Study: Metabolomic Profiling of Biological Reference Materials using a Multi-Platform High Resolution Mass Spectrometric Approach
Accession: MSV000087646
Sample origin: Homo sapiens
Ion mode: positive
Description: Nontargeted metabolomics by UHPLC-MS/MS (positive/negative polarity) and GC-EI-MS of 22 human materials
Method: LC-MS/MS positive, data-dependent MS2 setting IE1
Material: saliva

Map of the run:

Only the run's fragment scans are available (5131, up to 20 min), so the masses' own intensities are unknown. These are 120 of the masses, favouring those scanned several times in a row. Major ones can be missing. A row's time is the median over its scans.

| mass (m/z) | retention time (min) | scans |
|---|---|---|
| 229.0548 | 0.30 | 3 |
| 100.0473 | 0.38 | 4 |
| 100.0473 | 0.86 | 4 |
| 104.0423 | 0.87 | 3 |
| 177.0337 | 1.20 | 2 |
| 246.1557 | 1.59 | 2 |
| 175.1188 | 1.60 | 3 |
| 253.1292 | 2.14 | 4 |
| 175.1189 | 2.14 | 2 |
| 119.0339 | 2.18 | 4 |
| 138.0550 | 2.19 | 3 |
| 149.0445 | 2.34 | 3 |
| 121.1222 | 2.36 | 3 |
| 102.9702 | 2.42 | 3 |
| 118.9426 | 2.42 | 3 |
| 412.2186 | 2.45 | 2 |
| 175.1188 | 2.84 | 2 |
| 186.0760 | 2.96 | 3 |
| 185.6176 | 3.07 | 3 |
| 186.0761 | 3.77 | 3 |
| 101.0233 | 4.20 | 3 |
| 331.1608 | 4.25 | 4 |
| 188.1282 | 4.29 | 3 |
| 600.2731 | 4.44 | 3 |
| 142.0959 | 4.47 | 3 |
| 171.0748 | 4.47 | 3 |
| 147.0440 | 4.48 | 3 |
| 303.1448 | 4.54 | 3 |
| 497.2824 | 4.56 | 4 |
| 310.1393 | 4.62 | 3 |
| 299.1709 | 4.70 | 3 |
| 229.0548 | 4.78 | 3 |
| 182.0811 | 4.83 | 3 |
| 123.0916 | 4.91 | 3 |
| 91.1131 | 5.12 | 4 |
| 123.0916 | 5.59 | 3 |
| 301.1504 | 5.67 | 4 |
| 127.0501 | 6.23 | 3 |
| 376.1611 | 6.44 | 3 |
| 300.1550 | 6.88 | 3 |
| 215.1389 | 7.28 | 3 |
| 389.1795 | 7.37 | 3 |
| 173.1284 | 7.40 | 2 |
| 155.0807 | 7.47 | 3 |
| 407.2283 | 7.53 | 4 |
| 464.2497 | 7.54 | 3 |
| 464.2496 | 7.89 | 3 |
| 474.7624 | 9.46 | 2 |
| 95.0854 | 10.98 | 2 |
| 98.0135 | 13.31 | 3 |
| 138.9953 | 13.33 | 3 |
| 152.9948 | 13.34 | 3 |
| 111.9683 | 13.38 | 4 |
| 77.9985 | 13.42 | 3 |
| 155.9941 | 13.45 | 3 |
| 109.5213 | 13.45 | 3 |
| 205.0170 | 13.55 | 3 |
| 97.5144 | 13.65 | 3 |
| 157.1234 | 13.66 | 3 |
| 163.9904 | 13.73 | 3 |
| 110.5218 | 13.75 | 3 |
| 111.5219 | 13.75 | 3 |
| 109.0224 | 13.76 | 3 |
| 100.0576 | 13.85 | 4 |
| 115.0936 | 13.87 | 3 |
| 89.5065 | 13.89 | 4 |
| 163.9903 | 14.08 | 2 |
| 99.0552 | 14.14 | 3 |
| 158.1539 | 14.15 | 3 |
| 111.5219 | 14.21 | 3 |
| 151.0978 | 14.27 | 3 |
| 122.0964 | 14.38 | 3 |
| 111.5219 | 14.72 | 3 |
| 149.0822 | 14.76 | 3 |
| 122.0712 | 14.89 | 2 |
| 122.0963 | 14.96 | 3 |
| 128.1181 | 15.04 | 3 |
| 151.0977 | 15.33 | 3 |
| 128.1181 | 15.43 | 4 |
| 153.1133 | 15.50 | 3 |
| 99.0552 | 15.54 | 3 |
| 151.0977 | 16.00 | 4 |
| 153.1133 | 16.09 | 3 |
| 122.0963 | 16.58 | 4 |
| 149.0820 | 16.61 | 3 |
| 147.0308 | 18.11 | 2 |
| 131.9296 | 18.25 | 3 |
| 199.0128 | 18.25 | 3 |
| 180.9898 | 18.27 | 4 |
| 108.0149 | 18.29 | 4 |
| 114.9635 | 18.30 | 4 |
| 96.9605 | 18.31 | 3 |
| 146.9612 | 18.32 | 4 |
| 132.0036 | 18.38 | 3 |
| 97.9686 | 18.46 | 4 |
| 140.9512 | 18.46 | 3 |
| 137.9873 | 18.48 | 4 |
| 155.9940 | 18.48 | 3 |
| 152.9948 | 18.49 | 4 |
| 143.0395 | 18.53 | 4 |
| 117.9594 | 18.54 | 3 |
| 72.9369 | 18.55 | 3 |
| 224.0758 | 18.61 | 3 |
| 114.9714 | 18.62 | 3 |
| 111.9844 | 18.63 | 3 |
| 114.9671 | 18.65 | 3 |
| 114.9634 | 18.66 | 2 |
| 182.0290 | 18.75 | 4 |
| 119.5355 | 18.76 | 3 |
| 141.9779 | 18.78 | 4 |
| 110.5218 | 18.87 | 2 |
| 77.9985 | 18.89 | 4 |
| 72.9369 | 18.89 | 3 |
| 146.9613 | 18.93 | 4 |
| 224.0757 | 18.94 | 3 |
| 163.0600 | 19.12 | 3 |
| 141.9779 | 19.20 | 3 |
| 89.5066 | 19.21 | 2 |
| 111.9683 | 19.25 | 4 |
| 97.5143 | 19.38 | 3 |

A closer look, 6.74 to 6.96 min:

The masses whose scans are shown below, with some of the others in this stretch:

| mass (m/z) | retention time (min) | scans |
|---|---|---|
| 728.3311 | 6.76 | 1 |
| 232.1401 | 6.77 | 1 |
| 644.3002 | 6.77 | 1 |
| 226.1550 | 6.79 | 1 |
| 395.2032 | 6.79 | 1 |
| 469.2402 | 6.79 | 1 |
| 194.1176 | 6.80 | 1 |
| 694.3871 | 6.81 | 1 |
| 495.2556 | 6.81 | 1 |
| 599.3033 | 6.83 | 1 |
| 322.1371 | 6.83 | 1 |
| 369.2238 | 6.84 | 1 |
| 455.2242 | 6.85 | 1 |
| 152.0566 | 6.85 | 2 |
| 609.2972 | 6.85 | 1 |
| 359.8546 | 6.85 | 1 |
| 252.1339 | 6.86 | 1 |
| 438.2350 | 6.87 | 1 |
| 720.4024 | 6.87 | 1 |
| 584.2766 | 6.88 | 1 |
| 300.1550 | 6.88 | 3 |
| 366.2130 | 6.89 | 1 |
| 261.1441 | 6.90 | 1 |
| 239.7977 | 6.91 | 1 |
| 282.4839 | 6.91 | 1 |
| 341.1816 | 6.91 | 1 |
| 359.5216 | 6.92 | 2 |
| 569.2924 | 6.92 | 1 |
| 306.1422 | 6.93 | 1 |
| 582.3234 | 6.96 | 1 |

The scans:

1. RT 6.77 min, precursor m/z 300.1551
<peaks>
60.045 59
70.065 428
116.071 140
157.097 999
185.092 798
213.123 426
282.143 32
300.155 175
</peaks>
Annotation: The ion is C13H22N3O5+. Likely class: Polypeptides.
Peak assignments:
  300.155 = precursor
  213.123 = C10H17N2O3+ loss of C3H5NO2
  185.092 = C8H13N2O3+ loss of C5H9NO2
  157.097 = C7H13N2O2+ loss of C6H9NO3
  116.071 = C5H10NO2+ loss of C8H12N2O3
  70.065 = C4H8N+
  60.045 = C2H6NO+

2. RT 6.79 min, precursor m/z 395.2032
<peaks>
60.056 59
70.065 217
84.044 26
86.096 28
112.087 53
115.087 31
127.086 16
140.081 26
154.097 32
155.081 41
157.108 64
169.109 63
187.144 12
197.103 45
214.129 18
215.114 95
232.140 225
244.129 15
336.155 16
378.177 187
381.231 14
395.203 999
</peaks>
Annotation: Tentatively Arg-Gly-Tyr, NC(N)=NCCCC(N)C(=O)NCC(=O)NC(Cc1ccc(O)cc1)C(=O)O or a related isomer (C17H26N6O5, [M+H]+).
Peak assignments:
  395.203 = precursor
  378.177 = C17H24N5O5+ loss of NH3
  336.155 = C16H22N3O5+ loss of CH5N3
  244.129 = C10H18N3O4+ loss of C7H9N3O
  232.140 = C8H18N5O3+ loss of C9H9NO2
  215.114 = C8H15N4O3+ loss of C9H12N2O2
  214.129 = C8H16N5O2+ loss of C9H11NO3
  197.103 = C8H13N4O2+ loss of C9H14N2O3
  187.144 = C9H19N2O2+
  169.109 = C7H13N4O+
  157.108 = C6H13N4O+
  155.081 = C7H11N2O2+
  154.097 = C7H12N3O+
  140.081 = C6H10N3O+
  127.086 = C6H11N2O+
  115.087 = C5H11N2O+
  112.087 = C5H10N3+
  86.096 = C5H12N+
  84.044 = C4H6NO+
  70.065 = C4H8N+

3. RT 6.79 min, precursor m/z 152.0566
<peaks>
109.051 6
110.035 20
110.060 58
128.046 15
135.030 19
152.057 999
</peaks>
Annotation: The ion is C5H6N5O+.

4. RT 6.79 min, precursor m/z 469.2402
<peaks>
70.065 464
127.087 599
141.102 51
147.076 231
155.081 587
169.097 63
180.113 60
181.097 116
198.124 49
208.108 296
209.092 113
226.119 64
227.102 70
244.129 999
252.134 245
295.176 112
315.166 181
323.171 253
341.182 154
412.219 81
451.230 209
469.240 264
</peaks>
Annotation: C20H33N6O7+; most likely C20H32N6O7 as [M+H]+. No structure assigned. Likely class: Polypeptides.
Possible structures for C20H32N6O7 [M+H]+ (probability):
  CC(NC(=O)C1CCCN1C(=O)C1CCCN1C(=O)CN)C(=O)NC(CCC(N)=O)C(=O)O (in silico), p=0.21
  not listed, p=0.79
Peak assignments:
  469.240 = precursor
  451.230 = C20H31N6O6+ loss of H2O
  412.219 = C18H30N5O6+ loss of C2H3NO
  341.182 = C15H25N4O5+ loss of C5H8N2O2
  323.171 = C15H23N4O4+ loss of C5H10N2O3
  315.166 = C13H23N4O5+ loss of C7H10N2O2
  295.176 = C14H23N4O3+ loss of C6H10N2O4
  252.134 = C12H18N3O3+
  244.129 = C10H18N3O4+
  227.102 = C10H15N2O4+
  226.119 = C10H16N3O3+
  209.092 = C10H13N2O3+
  208.108 = C10H14N3O2+
  198.124 = C9H16N3O2+
  181.097 = C9H13N2O2+
  180.113 = C9H14N3O+
  169.097 = C8H13N2O2+
  155.081 = C7H11N2O2+
  147.076 = C5H11N2O3+
  141.102 = C7H13N2O+
  127.087 = C6H11N2O+
  70.065 = C4H8N+

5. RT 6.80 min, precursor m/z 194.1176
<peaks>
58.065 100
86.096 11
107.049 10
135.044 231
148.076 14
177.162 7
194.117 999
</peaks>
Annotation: Tentatively (4-carboxyphenyl)methyl-trimethylazanium, C[N+](C)(C)Cc1ccc(C(=O)O)cc1 (C11H16NO2, [M]+).
Possible structures for C11H16NO2 [M]+ (probability):
  (4-carboxyphenyl)methyl-trimethylazanium, C[N+](C)(C)Cc1ccc(C(=O)O)cc1, p=0.58
  (3-carboxyphenyl)methyl-trimethylazanium, C[N+](C)(C)Cc1cccc(C(=O)O)c1, p=0.06
  not listed, p=0.36
Peak assignments:
  194.117 = precursor
  148.076 = C9H10NO+ loss of C2H6O
  135.044 = C8H7O2+ loss of C3H9N
  107.049 = C7H7O+ loss of C4H9NO
  86.096 = C5H12N+ loss of C6H4O2
  58.065 = C3H8N+ loss of C8H8O2

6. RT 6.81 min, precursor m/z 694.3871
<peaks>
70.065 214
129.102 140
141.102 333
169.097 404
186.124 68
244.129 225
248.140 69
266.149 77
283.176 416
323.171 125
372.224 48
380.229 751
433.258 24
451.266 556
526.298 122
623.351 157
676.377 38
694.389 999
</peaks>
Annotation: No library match. Formula candidates: C31H52N9O9+, score 0.36. Low-mass fragments fit 169.097 C8H13N2O2+, 141.102 C7H13N2O+, 129.102 C6H13N2O+, 70.065 C4H8N+.

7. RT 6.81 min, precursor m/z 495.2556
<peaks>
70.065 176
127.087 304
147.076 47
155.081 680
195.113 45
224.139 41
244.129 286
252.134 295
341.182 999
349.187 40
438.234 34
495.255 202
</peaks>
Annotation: C22H35N6O7+; most likely C22H34N6O7 as [M+H]+. No structure assigned. Likely class: Polypeptides.
Possible structures for C22H34N6O7 [M+H]+ (probability):
  NCC(=O)N1CCCC1C(=O)N1CCCC1C(=O)N1CCCC1C(=O)NC(CCC(N)=O)C(=O)O (in silico), p=0.23
  not listed, p=0.77
Peak assignments:
  495.255 = precursor
  349.187 = C17H25N4O4+ loss of C5H10N2O3
  341.182 = C15H25N4O5+ loss of C7H10N2O2
  252.134 = C12H18N3O3+
  244.129 = C10H18N3O4+
  224.139 = C11H18N3O2+
  195.113 = C10H15N2O2+
  155.081 = C7H11N2O2+
  147.076 = C5H11N2O3+
  127.087 = C6H11N2O+
  70.065 = C4H8N+

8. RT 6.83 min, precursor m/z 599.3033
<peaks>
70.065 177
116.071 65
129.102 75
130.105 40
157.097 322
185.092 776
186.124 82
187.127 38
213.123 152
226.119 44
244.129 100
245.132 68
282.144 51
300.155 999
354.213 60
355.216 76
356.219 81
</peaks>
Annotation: Tentative composition C26H43N6O10+.
Peak assignments:
  300.155 = C13H22N3O5+
  282.144 = C13H20N3O4+
  245.132 = C19H17+
  244.129 = C10H18N3O4+
  226.119 = C10H16N3O3+
  213.123 = C10H17N2O3+
  186.124 = C8H16N3O2+
  185.092 = C8H13N2O3+
  157.097 = C7H13N2O2+
  129.102 = C6H13N2O+
  116.071 = C5H10NO2+
  70.065 = C4H8N+

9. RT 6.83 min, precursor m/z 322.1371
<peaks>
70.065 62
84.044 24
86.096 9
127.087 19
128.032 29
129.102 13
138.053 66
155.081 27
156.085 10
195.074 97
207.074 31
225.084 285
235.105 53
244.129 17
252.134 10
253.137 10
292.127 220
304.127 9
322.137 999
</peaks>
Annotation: [M+Na]+ of C13H21N3O5; probably Ser-Pro-Pro, NC(CO)C(=O)N1CCCC1C(=O)N1CCCC1C(=O)O or a near isomer.
Peak assignments:
  322.137 = precursor
  292.127 = C12H19N3NaO4+ loss of CH2O
  244.129 = C10H18N3O4+ loss of C3H3NaO
  235.105 = C10H16N2NaO3+ loss of C3H5NO2
  225.084 = C8H14N2NaO4+ loss of C5H7NO
  207.074 = C8H12N2NaO3+ loss of C5H9NO2
  195.074 = C7H12N2NaO3+ loss of C6H9NO2
  155.081 = C7H11N2O2+ loss of C6H10NNaO3
  138.053 = C5H9NNaO2+ loss of C8H12N2O3
  129.102 = C6H13N2O+ loss of C7H8NNaO4
  128.032 = C3H7NNaO3+ loss of C10H14N2O2
  127.087 = C6H11N2O+ loss of C7H10NNaO4
  84.044 = C4H6NO+
  70.065 = C4H8N+

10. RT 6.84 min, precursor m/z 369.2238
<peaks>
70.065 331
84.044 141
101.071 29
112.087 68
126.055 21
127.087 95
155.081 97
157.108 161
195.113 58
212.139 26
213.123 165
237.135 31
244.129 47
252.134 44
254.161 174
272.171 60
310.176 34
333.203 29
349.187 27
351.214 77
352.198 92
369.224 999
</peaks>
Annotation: Tentatively H-arg-pro-pro-oh sulfate salt, NC(N)=NCCCC(N)C(=O)N1CCCC1C(=O)N1CCCC1C(=O)O or a related isomer (C16H28N6O4, [M+H]+). Likely class: Polypeptides.
Possible structures for C16H28N6O4 [M+H]+ (probability):
  H-arg-pro-pro-oh sulfate salt, NC(N)=NCCCC(N)C(=O)N1CCCC1C(=O)N1CCCC1C(=O)O, p=0.42
  not listed, p=0.58
Peak assignments:
  369.224 = precursor
  352.198 = C16H26N5O4+ loss of NH3
  351.214 = C16H27N6O3+ loss of H2O
  333.203 = C16H25N6O2+ loss of 2 H2O
  310.176 = C15H24N3O4+ loss of CH5N3
  272.171 = C11H22N5O3+ loss of C5H7NO
  254.161 = C11H20N5O2+ loss of C5H9NO2
  252.134 = C12H18N3O3+ loss of C4H11N3O
  244.129 = C10H18N3O4+ loss of C6H11N3
  237.135 = C11H17N4O2+ loss of C5H12N2O2
  213.123 = C10H17N2O3+ loss of C6H12N4O
  212.139 = C10H18N3O2+ loss of C6H11N3O2
  195.113 = C10H15N2O2+ loss of C6H14N4O2
  157.108 = C6H13N4O+
  155.081 = C7H11N2O2+
  127.087 = C6H11N2O+
  126.055 = C6H8NO2+
  112.087 = C5H10N3+
  101.071 = C4H9N2O+
  84.044 = C4H6NO+
  70.065 = C4H8N+

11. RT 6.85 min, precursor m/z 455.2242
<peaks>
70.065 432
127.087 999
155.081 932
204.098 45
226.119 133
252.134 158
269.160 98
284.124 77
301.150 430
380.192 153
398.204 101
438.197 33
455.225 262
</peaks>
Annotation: C19H31N6O7+; most likely C19H30N6O7 as [M+H]+. No structure assigned. Likely class: Polypeptides.
Possible structures for C19H30N6O7 [M+H]+ (probability):
  NCC(=O)N1CCCC1C(=O)N1CCCC1C(=O)NC(CCC(N)=O)C(=O)NCC(=O)O (in silico), p=0.21
  not listed, p=0.79
Peak assignments:
  455.225 = precursor
  398.204 = C17H28N5O6+ loss of C2H3NO
  380.192 = C17H26N5O5+ loss of C2H5NO2
  301.150 = C12H21N4O5+ loss of C7H10N2O2
  284.124 = C12H18N3O5+ loss of C7H13N3O2
  252.134 = C12H18N3O3+
  226.119 = C10H16N3O3+
  204.098 = C7H14N3O4+
  155.081 = C7H11N2O2+
  127.087 = C6H11N2O+
  70.065 = C4H8N+

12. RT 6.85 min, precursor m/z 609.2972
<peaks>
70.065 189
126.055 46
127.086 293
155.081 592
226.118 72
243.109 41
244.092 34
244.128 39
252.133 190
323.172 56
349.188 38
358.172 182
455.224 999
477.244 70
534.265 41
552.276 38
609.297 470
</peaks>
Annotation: C26H41N8O9+; most likely C26H40N8O9 as [M+H]+. No structure assigned. Likely class: Polypeptides.
Possible structures for C26H40N8O9 [M+H]+ (probability):
  NCC(=O)N1CCCC1C(=O)N1CCCC1C(=O)N1CCCC1C(=O)NC(CCC(N)=O)C(=O)NCC(=O)NCC(=O)O (in silico), p=0.20
  not listed, p=0.80
Peak assignments:
  609.297 = precursor
  534.265 = C24H36N7O7+ loss of C2H5NO2
  477.244 = C22H33N6O6+ loss of C4H8N2O3
  455.224 = C19H31N6O7+ loss of C7H10N2O2
  358.172 = C14H24N5O6+
  252.133 = C12H18N3O3+
  243.109 = C9H15N4O4+
  226.118 = C10H16N3O3+
  155.081 = C7H11N2O2+
  127.086 = C6H11N2O+
  126.055 = C6H8NO2+
  70.065 = C4H8N+

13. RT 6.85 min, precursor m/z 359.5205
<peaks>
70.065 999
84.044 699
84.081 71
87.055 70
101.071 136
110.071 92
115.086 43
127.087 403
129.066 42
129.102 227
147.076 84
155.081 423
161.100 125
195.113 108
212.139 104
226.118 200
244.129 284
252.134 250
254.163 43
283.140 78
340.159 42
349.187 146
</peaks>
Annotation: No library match. No confident formula. Low-mass fragments fit 155.081 C7H11N2O2+, 147.076 C5H11N2O3+, 129.102 C6H13N2O+, 127.087 C6H11N2O+, 110.071 C5H8N3+, 101.071 C4H9N2O+, 87.055 C3H7N2O+, 84.081 C5H10N+, 84.044 C4H6NO+, 70.065 C4H8N+.

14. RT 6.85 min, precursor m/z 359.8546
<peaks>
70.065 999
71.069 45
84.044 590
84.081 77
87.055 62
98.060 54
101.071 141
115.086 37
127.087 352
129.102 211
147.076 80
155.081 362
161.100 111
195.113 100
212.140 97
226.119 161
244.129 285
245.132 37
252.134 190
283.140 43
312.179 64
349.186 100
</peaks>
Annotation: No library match. No confident formula. Low-mass fragments fit 155.081 C7H11N2O2+, 147.076 C5H11N2O3+, 129.102 C6H13N2O+, 127.087 C6H11N2O+, 101.071 C4H9N2O+, 98.060 C5H8NO+, 87.055 C3H7N2O+, 84.081 C5H10N+, 84.044 C4H6NO+, 70.065 C4H8N+.

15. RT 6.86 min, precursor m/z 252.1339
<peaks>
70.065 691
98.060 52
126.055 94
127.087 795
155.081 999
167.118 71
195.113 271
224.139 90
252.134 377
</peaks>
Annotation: Tentative composition C12H18N3O3+.
Peak assignments:
  252.134 = precursor
  224.139 = C11H18N3O2+ loss of CO
  195.113 = C10H15N2O2+ loss of C2H3NO
  167.118 = C9H15N2O+ loss of C3H3NO2
  155.081 = C7H11N2O2+ loss of C5H7NO
  127.087 = C6H11N2O+ loss of C6H7NO2
  126.055 = C6H8NO2+ loss of C6H10N2O
  98.060 = C5H8NO+ loss of C7H10N2O2
  70.065 = C4H8N+ loss of C8H10N2O3

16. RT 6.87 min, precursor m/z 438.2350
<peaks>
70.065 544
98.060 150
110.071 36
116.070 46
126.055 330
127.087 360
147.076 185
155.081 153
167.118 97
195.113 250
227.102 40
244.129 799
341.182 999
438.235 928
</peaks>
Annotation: C20H32N5O6+; most likely C20H31N5O6 as [M+H]+. No structure assigned. Likely class: Polypeptides.
Possible structures for C20H31N5O6 [M+H]+ (probability):
  NC(=O)CCC(NC(=O)C1CCCN1C(=O)C1CCCN1C(=O)C1CCCN1)C(=O)O (in silico), p=0.22
  not listed, p=0.78
Peak assignments:
  438.235 = precursor
  341.182 = C15H25N4O5+ loss of C5H7NO
  244.129 = C10H18N3O4+ loss of C10H14N2O2
  227.102 = C10H15N2O4+
  195.113 = C10H15N2O2+
  167.118 = C9H15N2O+
  155.081 = C7H11N2O2+
  147.076 = C5H11N2O3+
  127.087 = C6H11N2O+
  126.055 = C6H8NO2+
  116.070 = C5H10NO2+
  98.060 = C5H8NO+
  70.065 = C4H8N+

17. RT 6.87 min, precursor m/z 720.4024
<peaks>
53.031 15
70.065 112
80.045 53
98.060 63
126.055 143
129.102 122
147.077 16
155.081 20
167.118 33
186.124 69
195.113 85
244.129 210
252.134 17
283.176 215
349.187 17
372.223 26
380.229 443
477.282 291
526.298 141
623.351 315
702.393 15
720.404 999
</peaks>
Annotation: C33H54N9O9+; most likely C33H53N9O9 as [M+H]+. No structure assigned. Likely class: Polypeptides.
Possible structures for C33H53N9O9 [M+H]+ (probability):
  NCCCCC(NC(=O)CNC(=O)C1CCCN1C(=O)C1CCCN1C(=O)C1CCCN1)C(=O)N1CCCC1C(=O)NC(CCC(N)=O)C(=O)O (in silico), p=0.19
  not listed, p=0.81
Peak assignments:
  720.404 = precursor
  623.351 = C28H47N8O8+ loss of C5H7NO
  526.298 = C23H40N7O7+ loss of C10H14N2O2
  283.176 = C13H23N4O3+
  244.129 = C10H18N3O4+
  195.113 = C10H15N2O2+
  186.124 = C8H16N3O2+
  167.118 = C9H15N2O+
  155.081 = C7H11N2O2+
  129.102 = C6H13N2O+
  126.055 = C6H8NO2+
  98.060 = C5H8NO+
  70.065 = C4H8N+

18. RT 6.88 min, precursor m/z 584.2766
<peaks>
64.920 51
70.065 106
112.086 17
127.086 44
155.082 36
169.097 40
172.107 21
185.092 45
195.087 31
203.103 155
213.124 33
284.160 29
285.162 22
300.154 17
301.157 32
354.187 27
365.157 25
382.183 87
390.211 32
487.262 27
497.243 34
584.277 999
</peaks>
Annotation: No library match. No confident formula. Low-mass fragments fit 172.107 C7H14N3O2+, 169.097 C8H13N2O2+, 155.082 C7H11N2O2+, 127.086 C6H11N2O+, 112.086 C5H10N3+, 70.065 C4H8N+.

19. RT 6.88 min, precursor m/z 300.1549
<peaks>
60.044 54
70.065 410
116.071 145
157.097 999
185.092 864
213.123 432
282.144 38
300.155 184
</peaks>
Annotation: Elutes with scan 9, and together they fit one molecule, C13H21N3O5, as [M+Na]+ there and [M+H]+ here. So this ion is probably C13H22N3O5+.
Peak assignments:
  300.155 = precursor
  213.123 = C10H17N2O3+ loss of C3H5NO2
  185.092 = C8H13N2O3+ loss of C5H9NO2
  157.097 = C7H13N2O2+ loss of C6H9NO3
  116.071 = C5H10NO2+ loss of C8H12N2O3
  70.065 = C4H8N+
  60.044 = C2H6NO+

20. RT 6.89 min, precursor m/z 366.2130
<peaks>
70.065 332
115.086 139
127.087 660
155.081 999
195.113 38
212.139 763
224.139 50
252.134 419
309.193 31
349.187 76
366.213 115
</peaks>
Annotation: C17H28N5O4+; most likely C17H27N5O4 as [M+H]+. No structure assigned. Likely class: Polypeptides.
Possible structures for C17H27N5O4 [M+H]+ (probability):
  NCC(=O)N1CCCC1C(=O)N1CCCC1C(=O)N1CCCC1C(N)=O (in silico), p=0.20
  not listed, p=0.80
Peak assignments:
  366.213 = precursor
  349.187 = C17H25N4O4+ loss of NH3
  252.134 = C12H18N3O3+ loss of C5H10N2O
  224.139 = C11H18N3O2+ loss of C6H10N2O2
  212.139 = C10H18N3O2+ loss of C7H10N2O2
  155.081 = C7H11N2O2+
  127.087 = C6H11N2O+
  115.086 = C5H11N2O+
  70.065 = C4H8N+

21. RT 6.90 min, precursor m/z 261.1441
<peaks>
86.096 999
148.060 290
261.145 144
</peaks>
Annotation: Tentatively 2-[[(2S)-2-aminohexanoyl]amino]pentanedioic acid, CCCCC(N)C(=O)NC(CCC(=O)O)C(=O)O or a related isomer (C11H20N2O5, [M+H]+). Likely class: Carboxylic acids and derivatives.
Peak assignments:
  261.145 = precursor
  148.060 = C5H10NO4+ loss of C6H11NO
  86.096 = C5H12N+ loss of C6H9NO5

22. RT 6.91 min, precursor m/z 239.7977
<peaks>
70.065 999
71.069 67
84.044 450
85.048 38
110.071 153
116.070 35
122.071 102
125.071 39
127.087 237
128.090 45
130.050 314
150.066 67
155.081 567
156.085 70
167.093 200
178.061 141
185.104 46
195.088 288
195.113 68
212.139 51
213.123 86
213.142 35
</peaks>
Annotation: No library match. No confident formula.

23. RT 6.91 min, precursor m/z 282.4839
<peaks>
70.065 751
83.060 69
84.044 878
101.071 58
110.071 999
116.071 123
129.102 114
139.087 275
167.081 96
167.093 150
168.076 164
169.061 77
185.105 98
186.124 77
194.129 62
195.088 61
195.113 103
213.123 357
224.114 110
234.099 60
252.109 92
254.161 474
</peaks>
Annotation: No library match. No confident formula. Low-mass fragments fit 70.065 C4H8N+.

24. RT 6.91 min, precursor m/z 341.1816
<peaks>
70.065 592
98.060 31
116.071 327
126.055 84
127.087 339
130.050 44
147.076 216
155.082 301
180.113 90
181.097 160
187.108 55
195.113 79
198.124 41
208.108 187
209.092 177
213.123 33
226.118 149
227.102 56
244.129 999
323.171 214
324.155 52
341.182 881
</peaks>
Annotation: The ion is C15H25N4O5+. Likely class: Polypeptides.
Peak assignments:
  341.182 = precursor
  324.155 = C15H22N3O5+ loss of NH3
  323.171 = C15H23N4O4+ loss of H2O
  244.129 = C10H18N3O4+ loss of C5H7NO
  227.102 = C10H15N2O4+ loss of C5H10N2O
  226.118 = C10H16N3O3+ loss of C5H9NO2
  209.092 = C10H13N2O3+ loss of C5H12N2O2
  208.108 = C10H14N3O2+ loss of C5H11NO3
  198.124 = C9H16N3O2+ loss of C6H9NO3
  195.113 = C10H15N2O2+ loss of C5H10N2O3
  187.108 = C8H15N2O3+ loss of C7H10N2O2
  181.097 = C9H13N2O2+ loss of C6H12N2O3
  180.113 = C9H14N3O+ loss of C6H11NO4
  155.082 = C7H11N2O2+ loss of C8H14N2O3
  147.076 = C5H11N2O3+ loss of C10H14N2O2
  130.050 = C5H8NO3+
  127.087 = C6H11N2O+
  126.055 = C6H8NO2+
  116.071 = C5H10NO2+
  70.065 = C4H8N+

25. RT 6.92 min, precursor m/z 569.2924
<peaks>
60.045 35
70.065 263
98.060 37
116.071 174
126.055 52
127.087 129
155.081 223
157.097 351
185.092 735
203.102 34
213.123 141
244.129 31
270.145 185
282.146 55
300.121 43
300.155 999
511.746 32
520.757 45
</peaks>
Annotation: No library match. No confident formula. Low-mass fragments fit 157.097 C7H13N2O2+, 155.081 C7H11N2O2+, 127.087 C6H11N2O+, 126.055 C6H8NO2+, 116.071 C5H10NO2+, 70.065 C4H8N+.

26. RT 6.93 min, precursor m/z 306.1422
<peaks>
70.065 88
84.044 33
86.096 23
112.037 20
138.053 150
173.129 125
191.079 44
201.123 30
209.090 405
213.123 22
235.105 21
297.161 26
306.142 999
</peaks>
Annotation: Tentatively Ala-Pro-Pro, CC(N)C(=O)N1CCCC1C(=O)N1CCCC1C(=O)O or a related isomer (C13H21N3O4, [M+Na]+).
Peak assignments:
  306.142 = precursor
  235.105 = C10H16N2NaO3+ loss of C3H5NO
  213.123 = C10H17N2O3+ loss of C3H4NNaO
  209.090 = C8H14N2NaO3+ loss of C5H7NO
  201.123 = C9H17N2O3+ loss of C4H4NNaO
  191.079 = C8H12N2NaO2+ loss of C5H9NO2
  173.129 = C8H17N2O2+ loss of C5H4NNaO2
  138.053 = C5H9NNaO2+ loss of C8H12N2O2
  112.037 = C3H7NNaO2+ loss of C10H14N2O2
  86.096 = C5H12N+
  84.044 = C4H6NO+
  70.065 = C4H8N+

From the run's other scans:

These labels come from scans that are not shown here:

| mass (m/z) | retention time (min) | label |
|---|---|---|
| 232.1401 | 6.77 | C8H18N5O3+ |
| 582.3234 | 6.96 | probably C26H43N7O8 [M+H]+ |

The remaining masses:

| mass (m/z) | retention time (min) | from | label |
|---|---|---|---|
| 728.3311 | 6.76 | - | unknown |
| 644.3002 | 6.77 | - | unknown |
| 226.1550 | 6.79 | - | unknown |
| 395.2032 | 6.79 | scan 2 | tentatively Arg-Gly-Tyr or an isomer, C17H26N6O5 [M+H]+ |
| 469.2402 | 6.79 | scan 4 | probably C20H32N6O7 [M+H]+ |
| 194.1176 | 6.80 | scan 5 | tentatively (4-carboxyphenyl)methyl-trimethylazanium, C11H16NO2 [M]+, usually a lab contaminant |
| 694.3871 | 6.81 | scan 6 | unknown |
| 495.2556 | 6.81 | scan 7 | probably C22H34N6O7 [M+H]+ |
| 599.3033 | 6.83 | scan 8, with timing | probably [2M+H]+ of the molecule that gives 322.1371 (likely Ser-Pro-Pro or an isomer) |
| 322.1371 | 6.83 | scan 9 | likely Ser-Pro-Pro or an isomer, C13H21N3O5 [M+Na]+ |
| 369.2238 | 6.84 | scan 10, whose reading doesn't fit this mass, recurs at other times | unknown (perhaps background, or a peak's tail) |
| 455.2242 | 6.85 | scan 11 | probably C19H30N6O7 [M+H]+ |
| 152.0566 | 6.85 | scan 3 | probably C5H6N5O+ |
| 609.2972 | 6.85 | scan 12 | probably C26H40N8O9 [M+H]+ |
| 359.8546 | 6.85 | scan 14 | unknown |
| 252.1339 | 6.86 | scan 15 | tentatively C12H18N3O3+ |
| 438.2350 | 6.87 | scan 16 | probably C20H31N5O6 [M+H]+ |
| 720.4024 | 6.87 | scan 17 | probably C33H53N9O9 [M+H]+ |
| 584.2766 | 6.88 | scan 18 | unknown |
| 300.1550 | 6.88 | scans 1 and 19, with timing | probably [M+H]+ of the molecule that gives 322.1371 (likely Ser-Pro-Pro or an isomer) |
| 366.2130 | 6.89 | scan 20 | probably C17H27N5O4 [M+H]+ |
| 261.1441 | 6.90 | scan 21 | tentatively 2-[[(2S)-2-aminohexanoyl]amino]pentanedioic acid or an isomer, C11H20N2O5 [M+H]+ |
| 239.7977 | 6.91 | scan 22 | unknown |
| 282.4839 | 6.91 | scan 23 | unknown |
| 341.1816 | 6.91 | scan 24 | C15H25N4O5+ |
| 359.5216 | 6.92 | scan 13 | unknown |
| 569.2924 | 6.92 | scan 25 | unknown |
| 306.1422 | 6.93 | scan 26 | tentatively Ala-Pro-Pro or an isomer, C13H21N3O4 [M+Na]+ |

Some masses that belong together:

- At 6.83 min, 3 masses probably come from one molecule, likely Ser-Pro-Pro or an isomer (C13H21N3O5): 322.1371 [M+Na]+, 300.1550 [M+H]+ and 599.3033 [2M+H]+.